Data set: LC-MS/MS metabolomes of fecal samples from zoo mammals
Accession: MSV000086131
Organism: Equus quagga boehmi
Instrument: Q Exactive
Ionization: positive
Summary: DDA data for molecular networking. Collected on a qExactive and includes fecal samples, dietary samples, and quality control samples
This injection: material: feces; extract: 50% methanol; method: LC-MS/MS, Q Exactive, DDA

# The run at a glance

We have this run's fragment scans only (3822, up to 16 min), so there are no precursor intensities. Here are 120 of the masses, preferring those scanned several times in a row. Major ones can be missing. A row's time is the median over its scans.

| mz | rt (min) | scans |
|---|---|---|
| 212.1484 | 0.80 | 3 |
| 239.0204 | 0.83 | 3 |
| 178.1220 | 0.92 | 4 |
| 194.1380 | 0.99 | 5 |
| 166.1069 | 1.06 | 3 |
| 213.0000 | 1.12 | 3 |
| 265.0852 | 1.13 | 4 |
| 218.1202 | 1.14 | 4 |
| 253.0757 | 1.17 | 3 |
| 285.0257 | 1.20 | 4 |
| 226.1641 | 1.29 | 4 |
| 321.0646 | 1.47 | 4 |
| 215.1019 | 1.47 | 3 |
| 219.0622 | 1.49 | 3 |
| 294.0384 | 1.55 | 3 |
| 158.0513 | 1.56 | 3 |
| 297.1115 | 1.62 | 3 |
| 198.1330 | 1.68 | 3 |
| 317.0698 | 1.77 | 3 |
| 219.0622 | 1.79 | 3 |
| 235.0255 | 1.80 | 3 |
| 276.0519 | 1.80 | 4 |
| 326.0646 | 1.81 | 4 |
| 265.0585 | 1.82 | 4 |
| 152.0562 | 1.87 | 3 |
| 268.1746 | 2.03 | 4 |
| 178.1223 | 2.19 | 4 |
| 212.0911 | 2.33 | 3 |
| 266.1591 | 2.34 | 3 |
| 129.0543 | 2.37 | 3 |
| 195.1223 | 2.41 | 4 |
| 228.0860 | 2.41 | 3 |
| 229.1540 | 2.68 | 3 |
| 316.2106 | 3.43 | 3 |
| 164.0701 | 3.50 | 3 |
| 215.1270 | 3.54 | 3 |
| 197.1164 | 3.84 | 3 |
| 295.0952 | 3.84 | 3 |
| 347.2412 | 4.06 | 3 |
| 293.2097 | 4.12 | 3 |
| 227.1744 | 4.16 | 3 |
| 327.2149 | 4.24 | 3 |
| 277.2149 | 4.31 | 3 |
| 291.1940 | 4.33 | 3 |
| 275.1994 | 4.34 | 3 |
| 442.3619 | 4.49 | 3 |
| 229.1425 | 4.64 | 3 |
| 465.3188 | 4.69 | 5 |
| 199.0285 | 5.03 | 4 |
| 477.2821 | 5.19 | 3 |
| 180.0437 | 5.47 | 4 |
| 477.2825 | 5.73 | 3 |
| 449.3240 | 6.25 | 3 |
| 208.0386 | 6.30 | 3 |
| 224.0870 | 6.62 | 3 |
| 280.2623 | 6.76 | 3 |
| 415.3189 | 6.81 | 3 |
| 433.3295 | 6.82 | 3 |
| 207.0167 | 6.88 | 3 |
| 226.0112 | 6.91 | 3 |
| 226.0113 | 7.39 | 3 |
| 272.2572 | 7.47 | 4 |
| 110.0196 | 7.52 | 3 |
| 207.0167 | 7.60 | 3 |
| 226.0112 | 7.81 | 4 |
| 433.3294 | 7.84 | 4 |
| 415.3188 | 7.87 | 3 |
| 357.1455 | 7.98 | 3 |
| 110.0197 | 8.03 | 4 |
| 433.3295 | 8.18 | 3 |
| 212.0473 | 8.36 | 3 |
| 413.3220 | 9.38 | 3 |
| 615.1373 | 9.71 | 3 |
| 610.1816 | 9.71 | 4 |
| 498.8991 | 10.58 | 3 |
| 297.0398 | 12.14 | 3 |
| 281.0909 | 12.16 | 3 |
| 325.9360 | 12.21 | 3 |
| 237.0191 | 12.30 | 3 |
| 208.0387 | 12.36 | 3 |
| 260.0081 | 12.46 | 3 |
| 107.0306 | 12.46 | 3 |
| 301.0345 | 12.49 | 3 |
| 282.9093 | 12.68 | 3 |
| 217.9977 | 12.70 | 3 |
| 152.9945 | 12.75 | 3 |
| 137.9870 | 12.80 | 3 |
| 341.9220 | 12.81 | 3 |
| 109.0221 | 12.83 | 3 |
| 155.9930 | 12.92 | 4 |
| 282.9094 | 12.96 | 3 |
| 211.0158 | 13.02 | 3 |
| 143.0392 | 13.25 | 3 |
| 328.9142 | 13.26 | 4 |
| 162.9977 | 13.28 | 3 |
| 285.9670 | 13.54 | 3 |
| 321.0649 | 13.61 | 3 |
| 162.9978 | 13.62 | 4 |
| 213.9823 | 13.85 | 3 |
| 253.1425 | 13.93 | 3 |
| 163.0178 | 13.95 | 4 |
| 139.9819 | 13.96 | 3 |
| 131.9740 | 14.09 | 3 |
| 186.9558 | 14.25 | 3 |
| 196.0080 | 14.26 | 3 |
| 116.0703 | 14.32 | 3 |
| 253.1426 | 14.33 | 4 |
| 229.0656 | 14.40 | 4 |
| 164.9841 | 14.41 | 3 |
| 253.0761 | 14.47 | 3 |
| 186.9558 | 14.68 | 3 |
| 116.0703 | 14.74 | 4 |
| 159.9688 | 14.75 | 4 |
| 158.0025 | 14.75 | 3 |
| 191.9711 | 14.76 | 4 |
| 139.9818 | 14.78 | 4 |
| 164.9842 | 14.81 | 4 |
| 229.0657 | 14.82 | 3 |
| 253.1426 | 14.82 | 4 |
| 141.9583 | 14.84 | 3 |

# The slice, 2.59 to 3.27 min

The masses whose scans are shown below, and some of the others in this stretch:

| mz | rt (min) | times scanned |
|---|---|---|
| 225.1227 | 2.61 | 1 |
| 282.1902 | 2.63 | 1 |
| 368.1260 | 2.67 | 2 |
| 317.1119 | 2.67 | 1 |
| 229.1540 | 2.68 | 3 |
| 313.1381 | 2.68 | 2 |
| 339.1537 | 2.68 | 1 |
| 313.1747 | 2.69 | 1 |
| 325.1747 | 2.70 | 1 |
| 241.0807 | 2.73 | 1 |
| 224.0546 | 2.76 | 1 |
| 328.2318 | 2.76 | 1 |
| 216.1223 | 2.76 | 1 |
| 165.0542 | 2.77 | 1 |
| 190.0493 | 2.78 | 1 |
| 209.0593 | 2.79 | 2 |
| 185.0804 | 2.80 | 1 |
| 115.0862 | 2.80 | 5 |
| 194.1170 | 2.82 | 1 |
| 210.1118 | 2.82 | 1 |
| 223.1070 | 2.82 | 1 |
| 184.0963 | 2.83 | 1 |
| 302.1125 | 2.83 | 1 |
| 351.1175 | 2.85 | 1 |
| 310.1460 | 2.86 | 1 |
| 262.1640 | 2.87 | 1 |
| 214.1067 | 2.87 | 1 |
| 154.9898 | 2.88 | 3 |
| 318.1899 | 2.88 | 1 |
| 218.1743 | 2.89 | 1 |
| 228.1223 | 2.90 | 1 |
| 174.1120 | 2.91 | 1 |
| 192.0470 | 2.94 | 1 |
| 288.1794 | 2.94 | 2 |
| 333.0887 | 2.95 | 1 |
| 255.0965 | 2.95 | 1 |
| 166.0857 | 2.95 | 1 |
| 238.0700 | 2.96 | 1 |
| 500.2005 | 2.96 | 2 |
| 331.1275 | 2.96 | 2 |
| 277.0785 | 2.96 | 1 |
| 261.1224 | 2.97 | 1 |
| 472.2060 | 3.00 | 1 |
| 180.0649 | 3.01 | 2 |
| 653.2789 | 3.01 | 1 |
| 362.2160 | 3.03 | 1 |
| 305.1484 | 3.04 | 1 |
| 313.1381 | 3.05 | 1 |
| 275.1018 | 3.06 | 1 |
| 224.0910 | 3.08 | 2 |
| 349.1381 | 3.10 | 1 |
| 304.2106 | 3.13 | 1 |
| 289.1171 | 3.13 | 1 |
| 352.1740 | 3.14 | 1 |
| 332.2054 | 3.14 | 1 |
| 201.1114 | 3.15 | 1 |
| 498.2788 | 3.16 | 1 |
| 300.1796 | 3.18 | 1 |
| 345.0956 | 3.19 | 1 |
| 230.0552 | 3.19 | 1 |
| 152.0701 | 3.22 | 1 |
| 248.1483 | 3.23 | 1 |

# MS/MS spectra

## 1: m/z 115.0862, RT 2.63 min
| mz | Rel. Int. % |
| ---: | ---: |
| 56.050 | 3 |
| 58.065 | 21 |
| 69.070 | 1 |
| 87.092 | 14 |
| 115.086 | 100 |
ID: Tentatively 1,3-Dimethyl-2-imidazolidinone, CN1CCN(C)C1=O (C5H10N2O, [M+H]+).
Annotated peaks: 56.050 C3H6N+ loss of C2H5NO | 58.065 C3H8N+ loss of C2H3NO | 87.092 C4H11N2+ loss of CO | 115.086 precursor
Chance of each structure for C5H10N2O [M+H]+: 0.68 1,3-Dimethyl-2-imidazolidinone, CN1CCN(C)C1=O | 0.07 1-methylpiperazin-2-one, CN1CCNCC1=O | 0.25 none of these

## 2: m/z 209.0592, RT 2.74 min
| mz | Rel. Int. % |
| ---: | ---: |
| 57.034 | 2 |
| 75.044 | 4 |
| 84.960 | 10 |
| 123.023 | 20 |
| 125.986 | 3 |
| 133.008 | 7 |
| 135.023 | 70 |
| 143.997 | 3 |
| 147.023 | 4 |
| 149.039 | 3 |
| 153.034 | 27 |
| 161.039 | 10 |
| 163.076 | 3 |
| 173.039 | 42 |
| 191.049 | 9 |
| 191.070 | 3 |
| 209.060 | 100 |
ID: Ion formula probably C14H9O2+. This scan alone may not settle the call.

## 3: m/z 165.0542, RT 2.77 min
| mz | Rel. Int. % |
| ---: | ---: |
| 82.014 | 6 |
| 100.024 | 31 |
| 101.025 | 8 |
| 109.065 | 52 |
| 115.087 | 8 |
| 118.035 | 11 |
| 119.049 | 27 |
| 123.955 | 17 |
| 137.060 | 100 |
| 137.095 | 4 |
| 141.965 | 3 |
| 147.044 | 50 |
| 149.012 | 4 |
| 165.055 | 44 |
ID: Composition C9H9O3+; not identified further.
Annotated peaks: 109.065 C7H9O+ loss of C2O2 | 119.049 C8H7O+ loss of CH2O2 | 137.060 C8H9O2+ loss of CO | 147.044 C9H7O2+ loss of H2O | 165.055 precursor

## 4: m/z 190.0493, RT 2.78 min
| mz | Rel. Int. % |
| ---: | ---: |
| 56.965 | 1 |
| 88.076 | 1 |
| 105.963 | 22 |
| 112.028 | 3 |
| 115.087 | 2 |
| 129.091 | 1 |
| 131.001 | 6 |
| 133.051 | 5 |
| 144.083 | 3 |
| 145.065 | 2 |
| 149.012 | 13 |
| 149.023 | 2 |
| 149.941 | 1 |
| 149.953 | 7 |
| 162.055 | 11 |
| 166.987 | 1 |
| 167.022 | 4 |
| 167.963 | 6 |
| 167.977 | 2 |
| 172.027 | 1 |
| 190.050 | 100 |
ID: Ion formula probably C10H8NO3+. May be an in-source fragment.

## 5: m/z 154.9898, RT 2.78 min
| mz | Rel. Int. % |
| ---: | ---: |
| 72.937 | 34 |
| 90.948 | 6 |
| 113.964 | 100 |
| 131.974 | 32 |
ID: Reads as inorganic or metal-containing ion.

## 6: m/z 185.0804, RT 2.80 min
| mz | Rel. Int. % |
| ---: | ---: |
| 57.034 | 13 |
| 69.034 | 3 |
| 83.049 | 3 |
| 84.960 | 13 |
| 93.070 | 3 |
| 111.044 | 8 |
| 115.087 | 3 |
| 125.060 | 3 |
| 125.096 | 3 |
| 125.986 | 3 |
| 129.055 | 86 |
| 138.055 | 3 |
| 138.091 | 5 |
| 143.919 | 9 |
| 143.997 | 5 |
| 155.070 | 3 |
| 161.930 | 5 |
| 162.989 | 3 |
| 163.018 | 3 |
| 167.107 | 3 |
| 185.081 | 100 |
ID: C9H13O4+; most likely C9H12O4 as [M+H]+. No structure assigned.
Annotated peaks: 57.034 C3H5O+ | 83.049 C5H7O+ | 111.044 C6H7O2+ loss of C3H6O2 | 129.055 C6H9O3+ loss of C3H4O | 185.081 precursor
Chance of each structure for C9H12O4 [M+H]+: 0.44 (2,5-dimethyl-4-oxofuran-3-yl) propanoate, CCC(=O)OC1=C(C)OC(C)C1=O | 0.06 Annularin H, CCC(=O)CC1OC(=O)C=C1OC | 0.03 CC1=C(OCC2CO2)C(=O)C(C)O1 (in silico) | 0.47 none of these

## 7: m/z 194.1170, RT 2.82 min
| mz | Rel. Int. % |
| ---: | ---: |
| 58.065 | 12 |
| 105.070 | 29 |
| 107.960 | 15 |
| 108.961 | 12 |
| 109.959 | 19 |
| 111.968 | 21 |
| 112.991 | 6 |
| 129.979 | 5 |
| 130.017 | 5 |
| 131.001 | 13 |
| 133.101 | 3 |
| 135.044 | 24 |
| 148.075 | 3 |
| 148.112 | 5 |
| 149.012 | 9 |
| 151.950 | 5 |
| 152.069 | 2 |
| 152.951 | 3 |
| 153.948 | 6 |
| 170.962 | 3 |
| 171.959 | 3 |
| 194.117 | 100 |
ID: C11H16NO2+; most likely C11H15NO2 as [M+H]+. No structure assigned.

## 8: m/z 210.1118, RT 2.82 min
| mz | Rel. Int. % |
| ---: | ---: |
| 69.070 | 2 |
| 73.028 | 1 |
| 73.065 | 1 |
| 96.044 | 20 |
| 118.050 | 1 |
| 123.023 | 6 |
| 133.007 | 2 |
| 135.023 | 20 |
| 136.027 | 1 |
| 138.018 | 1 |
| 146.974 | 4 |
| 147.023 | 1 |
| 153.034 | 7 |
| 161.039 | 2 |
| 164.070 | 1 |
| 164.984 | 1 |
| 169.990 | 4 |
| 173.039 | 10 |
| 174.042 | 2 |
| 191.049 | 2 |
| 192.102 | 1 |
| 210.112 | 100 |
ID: Ion formula probably C11H16NO3+. Another ion of the same compound would help confirm this.

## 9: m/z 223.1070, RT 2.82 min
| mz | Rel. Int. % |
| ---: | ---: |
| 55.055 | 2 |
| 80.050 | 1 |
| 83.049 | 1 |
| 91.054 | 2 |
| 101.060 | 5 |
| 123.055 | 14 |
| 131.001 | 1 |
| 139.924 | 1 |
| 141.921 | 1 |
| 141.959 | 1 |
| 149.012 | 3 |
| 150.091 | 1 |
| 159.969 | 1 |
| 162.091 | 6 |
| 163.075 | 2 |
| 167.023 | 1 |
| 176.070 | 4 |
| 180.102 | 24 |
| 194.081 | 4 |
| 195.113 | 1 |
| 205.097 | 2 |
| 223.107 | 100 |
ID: Composition C11H15N2O3+; not identified further.
Annotated peaks: 55.055 C4H7+ | 80.050 C5H6N+ | 83.049 C5H7O+ | 91.054 C7H7+ | 101.060 C5H9O2+ | 123.055 C6H7N2O+ | 150.091 C9H12NO+ loss of C2H3NO2 | 162.091 C10H12NO+ loss of CH3NO2 | 163.075 C10H11O2+ loss of CH4N2O | 176.070 C10H10NO2+ loss of CH5NO | 180.102 C10H14NO2+ loss of HNCO | 194.081 C10H12NO3+ loss of CH3N | 195.113 C10H15N2O2+ loss of CO | 205.097 C11H13N2O2+ loss of H2O | 223.107 precursor

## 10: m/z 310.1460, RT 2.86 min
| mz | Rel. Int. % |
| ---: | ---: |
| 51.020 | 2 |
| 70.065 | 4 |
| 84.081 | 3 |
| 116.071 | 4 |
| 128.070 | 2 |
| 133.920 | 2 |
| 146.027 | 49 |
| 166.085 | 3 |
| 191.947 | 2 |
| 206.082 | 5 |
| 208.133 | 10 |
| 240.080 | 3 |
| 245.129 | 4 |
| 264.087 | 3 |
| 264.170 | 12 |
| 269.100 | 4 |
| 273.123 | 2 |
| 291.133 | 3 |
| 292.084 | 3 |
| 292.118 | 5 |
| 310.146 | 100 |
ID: C16H24NO3S+; most likely C16H23NO3S as [M+H]+. No structure assigned. Likely class: Carboxylic acids and derivatives. This scan alone may not settle the call.
Annotated peaks: 70.065 C4H8N+ | 84.081 C5H10N+ | 116.071 C5H10NO2+ | 128.070 C6H10NO2+ | 146.027 C5H8NO2S+ | 166.085 C9H12NO2+ | 206.082 C11H12NO3+ | 208.133 C12H18NO2+ | 310.146 precursor
Chance of each structure for C16H23NO3S [M+H]+: 0.15 CCC(C)(C)c1ccc(OCC2NC(C(=O)O)CS2)cc1 | 0.04 Cc1ccc(C(C)(C)C)c(OCC2NC(C(=O)O)CS2)c1 | 0.81 none of these

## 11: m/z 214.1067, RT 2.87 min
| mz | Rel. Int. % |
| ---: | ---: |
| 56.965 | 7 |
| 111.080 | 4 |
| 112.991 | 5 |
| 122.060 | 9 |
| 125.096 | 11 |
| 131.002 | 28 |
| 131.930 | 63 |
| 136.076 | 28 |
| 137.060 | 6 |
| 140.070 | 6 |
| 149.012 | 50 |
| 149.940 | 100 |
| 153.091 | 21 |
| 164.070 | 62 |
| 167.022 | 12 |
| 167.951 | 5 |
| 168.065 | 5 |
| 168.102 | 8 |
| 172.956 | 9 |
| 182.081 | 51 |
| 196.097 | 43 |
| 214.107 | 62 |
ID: C10H16NO4+; most likely C10H15NO4 as [M+H]+. No structure assigned.

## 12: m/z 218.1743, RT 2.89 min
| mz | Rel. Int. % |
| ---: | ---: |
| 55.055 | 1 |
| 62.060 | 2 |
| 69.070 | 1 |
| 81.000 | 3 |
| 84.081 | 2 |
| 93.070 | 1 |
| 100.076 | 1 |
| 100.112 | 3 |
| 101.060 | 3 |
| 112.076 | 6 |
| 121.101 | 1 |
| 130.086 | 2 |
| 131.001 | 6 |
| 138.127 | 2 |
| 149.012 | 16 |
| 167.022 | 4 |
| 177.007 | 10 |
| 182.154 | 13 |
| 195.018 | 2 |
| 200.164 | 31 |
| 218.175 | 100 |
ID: Tentatively 9-(2-hydroxyethylamino)nonanoic acid, O=C(O)CCCCCCCCNCCO (C11H23NO3, [M+H]+).
Annotated peaks: 55.055 C4H7+ | 62.060 C2H8NO+ | 84.081 C5H10N+ | 100.076 C5H10NO+ | 100.112 C6H14N+ | 101.060 C5H9O2+ | 112.076 C6H10NO+ | 130.086 C6H12NO2+ loss of C5H12O | 138.127 C9H16N+ | 182.154 C11H20NO+ loss of 2 H2O | 200.164 C11H22NO2+ loss of H2O | 218.175 precursor
Chance of each structure for C11H23NO3 [M+H]+: 0.50 9-(2-hydroxyethylamino)nonanoic acid, O=C(O)CCCCCCCCNCCO | 0.03 8-(3-hydroxypropylamino)octanoic acid, O=C(O)CCCCCCCNCCCO | 0.03 11-(hydroxyamino)undecanoic acid, O=C(O)CCCCCCCCCCNO | 0.44 none of these

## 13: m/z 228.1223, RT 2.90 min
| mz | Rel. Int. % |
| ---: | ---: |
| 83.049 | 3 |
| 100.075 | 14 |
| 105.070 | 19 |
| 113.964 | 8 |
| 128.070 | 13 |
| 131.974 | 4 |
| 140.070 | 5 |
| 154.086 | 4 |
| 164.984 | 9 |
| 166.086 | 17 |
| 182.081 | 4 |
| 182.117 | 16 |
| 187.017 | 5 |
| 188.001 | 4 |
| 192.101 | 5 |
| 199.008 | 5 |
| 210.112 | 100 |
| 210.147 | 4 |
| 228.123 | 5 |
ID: C11H18NO4+; most likely C11H17NO4 as [M+H]+. No structure assigned.
Annotated peaks: 100.075 C5H10NO+ | 105.070 C8H9+ | 128.070 C6H10NO2+ | 140.070 C7H10NO2+ loss of C4H8O2 | 154.086 C8H12NO2+ loss of C3H6O2 | 166.086 C9H12NO2+ loss of C2H6O2 | 182.117 C10H16NO2+ loss of CH2O2 | 192.101 C11H14NO2+ loss of 2 H2O | 210.112 C11H16NO3+ loss of H2O | 228.123 precursor

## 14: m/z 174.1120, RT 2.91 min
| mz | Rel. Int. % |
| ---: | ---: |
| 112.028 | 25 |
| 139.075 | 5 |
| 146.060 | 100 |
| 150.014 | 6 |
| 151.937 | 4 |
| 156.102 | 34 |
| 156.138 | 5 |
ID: C8H16NO3+; most likely C8H15NO3 as [M+H]+. No structure assigned.

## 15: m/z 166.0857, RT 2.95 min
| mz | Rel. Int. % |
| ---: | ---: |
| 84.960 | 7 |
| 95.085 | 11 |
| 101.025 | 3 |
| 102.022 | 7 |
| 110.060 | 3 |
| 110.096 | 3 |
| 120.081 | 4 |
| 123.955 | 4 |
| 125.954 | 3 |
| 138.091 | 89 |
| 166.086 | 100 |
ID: Composition C9H12NO2+; not identified further.
Annotated peaks: 95.085 C7H11+ loss of C2HNO2 | 120.081 C8H10N+ loss of CH2O2 | 138.091 C8H12NO+ loss of CO | 166.086 precursor

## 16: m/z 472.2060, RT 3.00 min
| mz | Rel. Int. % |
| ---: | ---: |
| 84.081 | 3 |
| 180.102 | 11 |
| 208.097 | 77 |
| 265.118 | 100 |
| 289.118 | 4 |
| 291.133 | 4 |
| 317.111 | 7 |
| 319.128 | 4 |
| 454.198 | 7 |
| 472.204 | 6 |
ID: Composition C24H30N3O7+; not identified further.
Annotated peaks: 180.102 C10H14NO2+ | 208.097 C11H14NO3+ | 265.118 C13H17N2O4+ | 289.118 C15H17N2O4+ | 454.198 C24H28N3O6+ loss of H2O | 472.204 precursor

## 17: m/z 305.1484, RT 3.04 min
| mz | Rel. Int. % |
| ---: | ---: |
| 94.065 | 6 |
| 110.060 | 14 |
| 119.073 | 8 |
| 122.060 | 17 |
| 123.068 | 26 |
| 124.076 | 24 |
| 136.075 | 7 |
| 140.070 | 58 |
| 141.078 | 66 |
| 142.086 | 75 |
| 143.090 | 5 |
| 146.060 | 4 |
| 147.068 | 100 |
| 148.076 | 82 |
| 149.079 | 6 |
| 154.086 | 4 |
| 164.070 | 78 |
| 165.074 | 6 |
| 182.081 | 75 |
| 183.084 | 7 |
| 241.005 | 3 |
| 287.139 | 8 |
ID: Ion formula probably C16H21N2O4+.
Annotated peaks: 94.065 C6H8N+ | 110.060 C6H8NO+ | 122.060 C7H8NO+ | 123.068 C7H9NO+• | 124.076 C7H10NO+ | 136.075 C8H10NO+ | 140.070 C7H10NO2+ | 142.086 C7H12NO2+ | 147.068 C9H9NO+• | 148.076 C9H10NO+ | 154.086 C8H12NO2+ | 164.070 C9H10NO2+ | 182.081 C9H12NO3+ | 287.139 C16H19N2O3+ loss of H2O

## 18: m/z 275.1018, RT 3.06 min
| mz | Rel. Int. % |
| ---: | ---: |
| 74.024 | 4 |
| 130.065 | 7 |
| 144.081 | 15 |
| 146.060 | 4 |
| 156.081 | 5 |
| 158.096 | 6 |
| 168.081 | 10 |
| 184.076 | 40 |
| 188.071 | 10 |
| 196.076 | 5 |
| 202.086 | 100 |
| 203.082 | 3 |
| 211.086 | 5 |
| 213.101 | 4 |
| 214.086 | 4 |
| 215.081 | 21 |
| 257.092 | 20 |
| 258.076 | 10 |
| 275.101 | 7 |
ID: Best formula C14H14N2O4 as [M+H]+; not identified further.
Annotated peaks: 74.024 C2H4NO2+ | 130.065 C9H8N+ | 144.081 C10H10N+ | 156.081 C11H10N+ | 158.096 C11H12N+ | 168.081 C12H10N+ | 184.076 C12H10NO+ loss of C2H5NO3 | 188.071 C11H10NO2+ loss of C3H5NO2 | 196.076 C13H10NO+ loss of CH5NO3 | 202.086 C12H12NO2+ loss of C2H3NO2 | 211.086 C13H11N2O+ loss of CH2O2 + H2O | 215.081 C12H11N2O2+ loss of C2H4O2 | 257.092 C14H13N2O3+ loss of H2O | 258.076 C14H12NO4+ loss of NH3 | 275.101 precursor

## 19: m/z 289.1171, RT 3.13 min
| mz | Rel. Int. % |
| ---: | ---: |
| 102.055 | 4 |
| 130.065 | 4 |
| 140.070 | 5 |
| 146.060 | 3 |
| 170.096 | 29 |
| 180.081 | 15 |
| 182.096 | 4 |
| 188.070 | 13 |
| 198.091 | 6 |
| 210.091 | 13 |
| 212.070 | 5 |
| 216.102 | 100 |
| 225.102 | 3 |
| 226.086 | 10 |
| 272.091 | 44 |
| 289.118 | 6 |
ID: Composition C15H17N2O4+; not identified further. Likely class: Harmala alkaloids.
Annotated peaks: 140.070 C7H10NO2+ | 170.096 C12H12N+ | 180.081 C13H10N+ | 188.070 C11H10NO2+ | 198.091 C13H12NO+ loss of C2H5NO3 | 210.091 C14H12NO+ loss of CH5NO3 | 212.070 C13H10NO2+ loss of C2H7NO2 | 216.102 C13H14NO2+ loss of C2H3NO2 | 226.086 C14H12NO2+ loss of CH5NO2 | 272.091 C15H14NO4+ loss of NH3 | 289.118 precursor

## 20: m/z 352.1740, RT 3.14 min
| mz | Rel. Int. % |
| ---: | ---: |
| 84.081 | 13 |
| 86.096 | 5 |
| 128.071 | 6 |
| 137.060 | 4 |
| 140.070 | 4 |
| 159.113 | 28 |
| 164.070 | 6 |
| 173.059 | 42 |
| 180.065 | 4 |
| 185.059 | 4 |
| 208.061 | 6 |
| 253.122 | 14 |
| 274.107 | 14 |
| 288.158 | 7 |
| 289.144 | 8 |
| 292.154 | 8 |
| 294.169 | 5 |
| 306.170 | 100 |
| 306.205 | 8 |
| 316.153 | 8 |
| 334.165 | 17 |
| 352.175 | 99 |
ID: Composition C18H26NO6+; not identified further.
Annotated peaks: 84.081 C5H10N+ | 86.096 C5H12N+ | 128.071 C6H10NO2+ | 137.060 C8H9O2+ | 140.070 C7H10NO2+ | 164.070 C9H10NO2+ | 173.059 C11H9O2+ | 180.065 C9H10NO3+ | 185.059 C12H9O2+ | 208.061 C10H10NO4+ | 253.122 C17H17O2+ | 274.107 C15H16NO4+ | 288.158 C17H22NO3+ loss of CH2O2 + H2O | 289.144 C17H21O4+ loss of CH5NO2 | 292.154 C16H22NO4+ loss of C2H4O2 | 294.169 C16H24NO4+ loss of C2H2O2 | 306.170 C17H24NO4+ loss of CH2O2 | 316.153 C18H22NO4+ loss of 2 H2O | 334.165 C18H24NO5+ loss of H2O | 352.175 precursor

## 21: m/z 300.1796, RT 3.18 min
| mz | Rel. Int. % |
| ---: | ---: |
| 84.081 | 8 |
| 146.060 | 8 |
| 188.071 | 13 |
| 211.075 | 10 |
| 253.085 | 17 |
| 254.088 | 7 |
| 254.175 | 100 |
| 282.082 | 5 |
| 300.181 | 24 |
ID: Composition C15H26NO5+; not identified further. Likely class: Carboxylic acids and derivatives.
Annotated peaks: 84.081 C5H10N+ | 146.060 C9H8NO+ | 254.175 C14H24NO3+ loss of CH2O2 | 300.181 precursor

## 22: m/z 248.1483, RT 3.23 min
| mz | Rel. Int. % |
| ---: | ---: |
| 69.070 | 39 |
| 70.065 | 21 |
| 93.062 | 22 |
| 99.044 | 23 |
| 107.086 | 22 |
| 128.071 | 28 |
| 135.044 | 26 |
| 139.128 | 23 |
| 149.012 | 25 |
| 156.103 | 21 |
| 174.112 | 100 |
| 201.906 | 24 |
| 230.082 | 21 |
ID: Composition C11H22NO5+; not identified further.
Annotated peaks: 69.070 C5H9+ | 70.065 C4H8N+ | 99.044 C5H7O2+ | 107.086 C8H11+ | 128.071 C6H10NO2+ | 135.044 C8H7O2+ | 174.112 C8H16NO3+ loss of C3H6O2

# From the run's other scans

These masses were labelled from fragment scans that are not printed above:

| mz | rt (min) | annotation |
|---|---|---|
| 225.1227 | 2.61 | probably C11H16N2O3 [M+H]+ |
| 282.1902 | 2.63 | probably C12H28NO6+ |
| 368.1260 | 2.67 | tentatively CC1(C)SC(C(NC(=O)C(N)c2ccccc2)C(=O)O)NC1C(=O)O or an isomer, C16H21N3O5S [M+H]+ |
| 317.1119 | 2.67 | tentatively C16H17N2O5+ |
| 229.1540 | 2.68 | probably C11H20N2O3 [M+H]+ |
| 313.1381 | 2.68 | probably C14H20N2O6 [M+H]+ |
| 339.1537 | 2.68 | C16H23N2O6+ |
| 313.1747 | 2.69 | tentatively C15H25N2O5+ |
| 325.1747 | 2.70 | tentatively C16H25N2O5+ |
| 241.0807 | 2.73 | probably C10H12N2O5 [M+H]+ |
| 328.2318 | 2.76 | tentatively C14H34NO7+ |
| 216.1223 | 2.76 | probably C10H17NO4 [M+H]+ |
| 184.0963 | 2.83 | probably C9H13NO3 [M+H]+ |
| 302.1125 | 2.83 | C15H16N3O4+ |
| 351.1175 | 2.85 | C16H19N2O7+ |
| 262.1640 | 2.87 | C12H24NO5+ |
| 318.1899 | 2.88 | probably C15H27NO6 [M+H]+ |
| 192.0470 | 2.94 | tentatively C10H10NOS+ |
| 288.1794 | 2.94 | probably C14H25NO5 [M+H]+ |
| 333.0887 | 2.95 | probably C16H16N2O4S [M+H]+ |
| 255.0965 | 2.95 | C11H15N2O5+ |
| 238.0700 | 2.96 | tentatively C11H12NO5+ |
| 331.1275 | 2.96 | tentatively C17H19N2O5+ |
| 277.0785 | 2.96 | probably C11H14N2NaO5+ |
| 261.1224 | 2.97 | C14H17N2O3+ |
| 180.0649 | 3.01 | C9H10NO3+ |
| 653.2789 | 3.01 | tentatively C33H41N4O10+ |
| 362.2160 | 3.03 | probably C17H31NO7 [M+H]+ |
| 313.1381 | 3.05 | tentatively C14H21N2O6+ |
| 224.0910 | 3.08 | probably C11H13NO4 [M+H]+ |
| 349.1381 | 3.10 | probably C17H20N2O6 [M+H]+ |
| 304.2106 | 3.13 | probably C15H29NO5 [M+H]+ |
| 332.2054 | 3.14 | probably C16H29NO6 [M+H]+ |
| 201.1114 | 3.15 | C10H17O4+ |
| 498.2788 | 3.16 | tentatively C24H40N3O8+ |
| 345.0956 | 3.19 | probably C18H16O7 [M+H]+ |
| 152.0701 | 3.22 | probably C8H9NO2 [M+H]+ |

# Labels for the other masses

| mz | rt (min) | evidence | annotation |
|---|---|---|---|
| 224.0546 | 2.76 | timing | probably [M+H-NH3]+ of the molecule that gives 241.0807 (C10H12N2O5) |
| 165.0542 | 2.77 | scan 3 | C9H9O3+ |
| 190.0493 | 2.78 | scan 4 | tentatively C10H8NO3+ |
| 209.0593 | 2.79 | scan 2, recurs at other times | tentatively C14H9O2+ (perhaps background, or a peak's tail) |
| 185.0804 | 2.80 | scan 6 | probably C9H12O4 [M+H]+ |
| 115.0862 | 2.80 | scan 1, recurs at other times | tentatively 1,3-Dimethyl-2-imidazolidinone, C5H10N2O [M+H]+ (perhaps background, or a peak's tail) |
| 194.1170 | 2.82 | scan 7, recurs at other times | probably C11H15NO2 [M+H]+ (perhaps background, or a peak's tail) |
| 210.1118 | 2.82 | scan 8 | tentatively C11H16NO3+ |
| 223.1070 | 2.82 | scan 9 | C11H15N2O3+ |
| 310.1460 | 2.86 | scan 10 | probably C16H23NO3S [M+H]+ |
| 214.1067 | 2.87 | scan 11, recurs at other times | probably C10H15NO4 [M+H]+ (perhaps background, or a peak's tail) |
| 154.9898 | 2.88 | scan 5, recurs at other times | probably an inorganic or metal-containing ion (perhaps background, or a peak's tail) |
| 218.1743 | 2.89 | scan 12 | tentatively 9-(2-hydroxyethylamino)nonanoic acid, C11H23NO3 [M+H]+ |
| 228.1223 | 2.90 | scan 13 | probably C11H17NO4 [M+H]+ |
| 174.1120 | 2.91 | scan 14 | probably C8H15NO3 [M+H]+ |
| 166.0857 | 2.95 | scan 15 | C9H12NO2+ |
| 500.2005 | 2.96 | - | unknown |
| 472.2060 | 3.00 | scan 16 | C24H30N3O7+ |
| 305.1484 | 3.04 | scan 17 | tentatively C16H21N2O4+ |
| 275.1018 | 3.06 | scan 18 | probably C14H14N2O4 [M+H]+ |
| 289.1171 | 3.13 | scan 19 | C15H17N2O4+ |
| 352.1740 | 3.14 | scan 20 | C18H26NO6+ |
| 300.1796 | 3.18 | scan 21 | C15H26NO5+ |
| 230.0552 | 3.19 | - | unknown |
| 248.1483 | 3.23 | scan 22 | C11H22NO5+ |

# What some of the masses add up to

- At 2.73 min, 2 masses probably come from one molecule, C10H12N2O5: 241.0807 [M+H]+ and 224.0546 [M+H-NH3]+.